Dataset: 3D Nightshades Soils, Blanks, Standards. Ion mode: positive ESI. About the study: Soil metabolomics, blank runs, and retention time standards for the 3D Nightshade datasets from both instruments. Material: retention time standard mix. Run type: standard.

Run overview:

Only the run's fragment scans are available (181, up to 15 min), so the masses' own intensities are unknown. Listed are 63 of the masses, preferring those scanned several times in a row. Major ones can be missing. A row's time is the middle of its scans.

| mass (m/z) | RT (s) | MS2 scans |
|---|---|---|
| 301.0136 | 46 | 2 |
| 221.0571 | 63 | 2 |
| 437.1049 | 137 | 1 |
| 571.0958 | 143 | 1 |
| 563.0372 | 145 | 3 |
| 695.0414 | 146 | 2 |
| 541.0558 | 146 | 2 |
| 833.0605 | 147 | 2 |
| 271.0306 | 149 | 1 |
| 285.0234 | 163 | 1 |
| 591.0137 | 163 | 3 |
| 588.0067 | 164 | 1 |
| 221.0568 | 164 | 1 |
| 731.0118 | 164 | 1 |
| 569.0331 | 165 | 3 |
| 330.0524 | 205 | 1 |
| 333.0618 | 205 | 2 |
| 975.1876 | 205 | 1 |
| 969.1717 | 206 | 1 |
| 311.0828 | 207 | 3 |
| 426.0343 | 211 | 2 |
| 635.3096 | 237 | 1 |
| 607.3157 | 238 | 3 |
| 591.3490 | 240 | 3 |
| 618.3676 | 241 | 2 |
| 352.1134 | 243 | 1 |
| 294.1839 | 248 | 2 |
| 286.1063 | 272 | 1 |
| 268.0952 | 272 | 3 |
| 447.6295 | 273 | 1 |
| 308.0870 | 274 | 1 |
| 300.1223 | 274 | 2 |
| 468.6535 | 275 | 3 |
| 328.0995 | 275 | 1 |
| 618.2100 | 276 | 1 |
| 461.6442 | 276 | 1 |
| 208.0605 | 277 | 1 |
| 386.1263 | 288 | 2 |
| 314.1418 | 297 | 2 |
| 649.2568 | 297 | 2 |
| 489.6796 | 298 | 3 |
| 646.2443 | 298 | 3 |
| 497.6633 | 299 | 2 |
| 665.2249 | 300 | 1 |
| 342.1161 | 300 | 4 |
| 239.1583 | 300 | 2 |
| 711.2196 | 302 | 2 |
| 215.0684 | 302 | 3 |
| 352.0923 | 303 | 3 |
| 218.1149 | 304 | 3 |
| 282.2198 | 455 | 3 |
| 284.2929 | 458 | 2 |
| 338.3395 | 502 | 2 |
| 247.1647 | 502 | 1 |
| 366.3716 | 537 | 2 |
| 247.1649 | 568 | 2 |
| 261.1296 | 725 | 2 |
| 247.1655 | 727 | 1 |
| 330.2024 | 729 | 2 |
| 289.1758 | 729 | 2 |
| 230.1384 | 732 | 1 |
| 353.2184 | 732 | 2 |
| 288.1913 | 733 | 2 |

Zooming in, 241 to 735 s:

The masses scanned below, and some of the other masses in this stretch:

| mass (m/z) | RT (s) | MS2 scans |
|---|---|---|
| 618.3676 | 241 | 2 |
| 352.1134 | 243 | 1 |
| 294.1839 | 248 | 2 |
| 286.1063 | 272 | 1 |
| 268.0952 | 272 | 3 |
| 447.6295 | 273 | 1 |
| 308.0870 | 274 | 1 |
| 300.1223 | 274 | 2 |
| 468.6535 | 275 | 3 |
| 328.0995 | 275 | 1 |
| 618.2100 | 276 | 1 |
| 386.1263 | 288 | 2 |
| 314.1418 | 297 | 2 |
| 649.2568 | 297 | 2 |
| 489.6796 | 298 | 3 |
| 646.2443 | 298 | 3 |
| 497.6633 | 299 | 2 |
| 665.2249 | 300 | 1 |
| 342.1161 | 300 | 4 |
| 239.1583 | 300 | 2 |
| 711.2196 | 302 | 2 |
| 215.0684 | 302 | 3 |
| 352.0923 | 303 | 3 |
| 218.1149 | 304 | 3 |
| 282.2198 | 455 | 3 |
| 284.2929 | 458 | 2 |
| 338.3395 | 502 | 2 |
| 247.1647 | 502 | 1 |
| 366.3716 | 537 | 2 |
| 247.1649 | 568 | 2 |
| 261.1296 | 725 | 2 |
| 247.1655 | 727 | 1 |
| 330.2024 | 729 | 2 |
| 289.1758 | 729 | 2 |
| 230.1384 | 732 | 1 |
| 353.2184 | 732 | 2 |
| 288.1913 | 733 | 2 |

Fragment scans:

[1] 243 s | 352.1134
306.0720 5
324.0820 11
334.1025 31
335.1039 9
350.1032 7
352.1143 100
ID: C18H19NNaO5+; most likely C18H19NO5 as [M+Na]+. No structure assigned. (p = 0.72).
Peak formulas, by exact mass:
  352.1143 C18H19NNaO5+ precursor
  334.1025 C18H17NNaO4+ (H2O lost)
  324.0820 C16H15NNaO5+ (C2H4 lost)
  306.0720 C16H13NNaO4+ (C2H6O lost)

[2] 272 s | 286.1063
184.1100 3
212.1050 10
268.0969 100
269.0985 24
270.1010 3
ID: [M+H]+ of C16H15NO4, probably Coumarin 343, O=C(O)c1cc2cc3c4c(c2oc1=O)CCCN4CCC3. (p = 0.82).
Possible structures for C16H15NO4 [M+H]+ (probability):
  82% Coumarin 343, O=C(O)c1cc2cc3c4c(c2oc1=O)CCCN4CCC3
  18% none of these
Peak formulas, by exact mass:
  268.0969 C16H14NO3+ (H2O lost)
  212.1050 C14H14NO+ (C2H2O3 lost)

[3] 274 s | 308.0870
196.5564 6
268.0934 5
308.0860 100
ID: Comes out with scan 2, and the two masses fit one molecule, C16H15NO4, as [M+H]+ there and [M+Na]+ here. So this ion is probably C16H15NNaO4+.

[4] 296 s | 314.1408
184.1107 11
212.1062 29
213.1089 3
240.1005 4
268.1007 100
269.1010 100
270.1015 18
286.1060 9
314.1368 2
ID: Probably not a sample metabolite as such: calcium adduct ion, CaC17H24NO2+. (p = 0.59)

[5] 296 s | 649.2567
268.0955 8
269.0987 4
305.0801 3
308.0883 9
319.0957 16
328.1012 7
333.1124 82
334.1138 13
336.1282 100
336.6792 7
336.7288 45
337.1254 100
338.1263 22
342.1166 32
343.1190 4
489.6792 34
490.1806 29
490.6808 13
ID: Tentative composition C36H38N2NaO8+. A better scan would help confirm this. (p = 0.74)

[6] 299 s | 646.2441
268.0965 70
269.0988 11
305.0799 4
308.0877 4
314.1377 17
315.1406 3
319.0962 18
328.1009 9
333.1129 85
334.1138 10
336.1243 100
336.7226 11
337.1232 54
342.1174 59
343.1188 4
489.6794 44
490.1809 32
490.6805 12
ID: Formula candidates: C39H36NO8+ 0.14.

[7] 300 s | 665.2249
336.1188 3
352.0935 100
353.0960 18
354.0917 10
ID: Formula candidates: C28H41O18+ 0.15; C35H37O13+ 0.09.

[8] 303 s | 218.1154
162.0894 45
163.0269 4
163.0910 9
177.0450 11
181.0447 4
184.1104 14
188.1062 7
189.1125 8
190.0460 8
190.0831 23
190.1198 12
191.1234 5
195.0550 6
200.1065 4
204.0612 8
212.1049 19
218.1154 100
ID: The ion is C13H16NO2+. A better scan would help confirm this.

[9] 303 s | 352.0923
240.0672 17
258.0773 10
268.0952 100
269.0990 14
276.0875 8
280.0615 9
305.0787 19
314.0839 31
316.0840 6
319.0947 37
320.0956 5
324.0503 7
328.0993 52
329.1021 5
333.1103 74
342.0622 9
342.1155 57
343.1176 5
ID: [M+K]+ of C18H19NO4, probably Coumarin 314, CCOC(=O)c1cc2cc3c4c(c2oc1=O)CCCN4CCC3. Much of the strong signal is not assigned to this ion.

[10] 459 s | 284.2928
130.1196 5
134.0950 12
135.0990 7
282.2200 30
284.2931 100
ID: Tentative composition C18H38NO+.

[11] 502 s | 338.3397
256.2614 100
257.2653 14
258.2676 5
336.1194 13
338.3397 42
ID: Likely N-cyclohexylhexadecanamide, CCCCCCCCCCCCCCCC(=O)NC1CCCCC1 or a close isomer (C22H43NO, [M+H]+). (p = 0.73). Class: Fatty Acyls.
Peak formulas, by exact mass:
  338.3397 C22H44NO+ precursor
  256.2614 C16H34NO+ (C6H10 lost)

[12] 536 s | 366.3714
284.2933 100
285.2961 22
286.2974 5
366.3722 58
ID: Likely N-cyclohexyloctadecanamide, CCCCCCCCCCCCCCCCCC(=O)NC1CCCCC1 or a close isomer (C24H47NO, [M+H]+). (p = 0.78). Class: Fatty Acyls.
Peak formulas, by exact mass:
  366.3722 C24H48NO+ precursor
  284.2933 C18H38NO+ (C6H10 lost)

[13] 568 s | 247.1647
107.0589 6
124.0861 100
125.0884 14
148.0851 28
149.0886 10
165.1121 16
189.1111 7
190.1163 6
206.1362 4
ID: Tentative composition C12H19N6+. (p = 0.74).
Peak formulas, by exact mass:
  189.1111 C10H13N4+ (C2H6N2 lost)
  165.1121 C8H13N4+ (C4H6N2 lost)
  148.0851 C8H10N3+ (C4H9N3 lost)
  124.0861 C6H10N3+ (C6H9N3 lost)
  107.0589 C6H7N2+ (C6H12N4 lost)

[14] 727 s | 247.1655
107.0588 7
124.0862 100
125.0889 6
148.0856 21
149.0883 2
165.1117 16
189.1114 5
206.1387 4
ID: Tentative composition C12H19N6+. (p = 0.74).
Peak formulas, by exact mass:
  206.1387 C10H16N5+ (C2H3N lost)
  189.1114 C10H13N4+ (C2H6N2 lost)
  165.1117 C8H13N4+ (C4H6N2 lost)
  148.0856 C8H10N3+ (C4H9N3 lost)
  124.0862 C6H10N3+ (C6H9N3 lost)
  107.0588 C6H7N2+ (C6H12N4 lost)

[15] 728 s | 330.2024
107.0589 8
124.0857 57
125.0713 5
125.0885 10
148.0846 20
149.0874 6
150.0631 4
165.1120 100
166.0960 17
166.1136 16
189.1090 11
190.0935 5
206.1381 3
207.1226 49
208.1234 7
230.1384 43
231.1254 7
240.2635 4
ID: Formula candidates: C15H28N3O5+ 0.11.

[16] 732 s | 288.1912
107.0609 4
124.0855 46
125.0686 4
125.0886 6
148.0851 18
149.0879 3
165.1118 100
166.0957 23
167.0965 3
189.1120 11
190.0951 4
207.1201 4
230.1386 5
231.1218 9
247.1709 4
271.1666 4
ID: Formula candidates: C13H26N3O4+ 0.80. If right, neutral C13H25N3O4, [M+H]+. Under C13H26N3O4+: assigned product ions: 230.1386 C11H20NO4+, 189.1120 C9H17O4+, 165.1118 C7H17O4+, 148.0851 C8H10N3+, 124.0855 C6H10N3+, 107.0609 C6H7N2+.

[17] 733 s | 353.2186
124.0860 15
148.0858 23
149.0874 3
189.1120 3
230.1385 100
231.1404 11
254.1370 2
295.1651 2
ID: Formula candidates: C17H29N4O4+ 0.29.

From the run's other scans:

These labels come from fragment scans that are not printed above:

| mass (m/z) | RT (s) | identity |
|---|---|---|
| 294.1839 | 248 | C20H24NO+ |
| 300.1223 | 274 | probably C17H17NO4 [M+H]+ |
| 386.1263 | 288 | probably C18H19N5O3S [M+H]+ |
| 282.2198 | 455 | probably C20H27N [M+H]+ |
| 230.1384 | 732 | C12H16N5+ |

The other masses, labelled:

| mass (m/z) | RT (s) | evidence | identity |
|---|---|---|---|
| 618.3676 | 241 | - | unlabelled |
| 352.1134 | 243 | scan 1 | probably C18H19NO5 [M+Na]+ |
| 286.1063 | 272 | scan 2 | likely Coumarin 343, C16H15NO4 [M+H]+, usually a lab contaminant |
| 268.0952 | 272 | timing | probably [M+H-H2O]+ of the molecule that gives 286.1063 (likely Coumarin 343), usually a lab contaminant |
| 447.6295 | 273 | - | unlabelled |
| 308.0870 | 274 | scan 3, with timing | probably [M+Na]+ of the molecule that gives 286.1063 (likely Coumarin 343), usually a lab contaminant |
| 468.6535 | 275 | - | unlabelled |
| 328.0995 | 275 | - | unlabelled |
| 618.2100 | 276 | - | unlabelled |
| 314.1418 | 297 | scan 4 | probably a calcium adduct ion |
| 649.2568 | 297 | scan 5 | tentatively C36H38N2NaO8+ |
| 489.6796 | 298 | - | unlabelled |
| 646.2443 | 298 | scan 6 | unlabelled |
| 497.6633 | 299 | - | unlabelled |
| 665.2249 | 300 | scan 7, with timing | probably [2M+K]+ of the molecule that gives 352.0923 (likely Coumarin 314), usually a lab contaminant |
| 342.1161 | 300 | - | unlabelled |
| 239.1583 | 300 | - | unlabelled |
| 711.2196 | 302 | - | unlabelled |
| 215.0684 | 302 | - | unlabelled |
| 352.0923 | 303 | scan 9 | likely Coumarin 314, C18H19NO4 [M+K]+ (the spectrum may be mixed), usually a lab contaminant |
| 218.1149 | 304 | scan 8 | probably C13H16NO2+ |
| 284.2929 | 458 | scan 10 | tentatively C18H38NO+ |
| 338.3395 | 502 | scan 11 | likely N-cyclohexylhexadecanamide or an isomer, C22H43NO [M+H]+, usually a lab contaminant |
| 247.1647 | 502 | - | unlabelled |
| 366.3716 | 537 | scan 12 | likely N-cyclohexyloctadecanamide or an isomer, C24H47NO [M+H]+, usually a lab contaminant |
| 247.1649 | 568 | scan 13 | tentatively C12H19N6+ |
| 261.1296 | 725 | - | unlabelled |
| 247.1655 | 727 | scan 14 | tentatively C12H19N6+ |
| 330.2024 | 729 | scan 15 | unlabelled |
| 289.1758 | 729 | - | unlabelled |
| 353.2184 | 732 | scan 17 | unlabelled |
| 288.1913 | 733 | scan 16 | unlabelled |

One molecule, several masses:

- At 272 s, 3 masses probably come from one molecule, likely Coumarin 343 (C16H15NO4), usually a lab contaminant: 286.1063 [M+H]+, 308.0870 [M+Na]+ and 268.0952 [M+H-H2O]+.
- At 303 s, 2 masses probably come from one molecule, likely Coumarin 314 (C18H19NO4), usually a lab contaminant: 352.0923 [M+K]+ and 665.2249 [2M+K]+.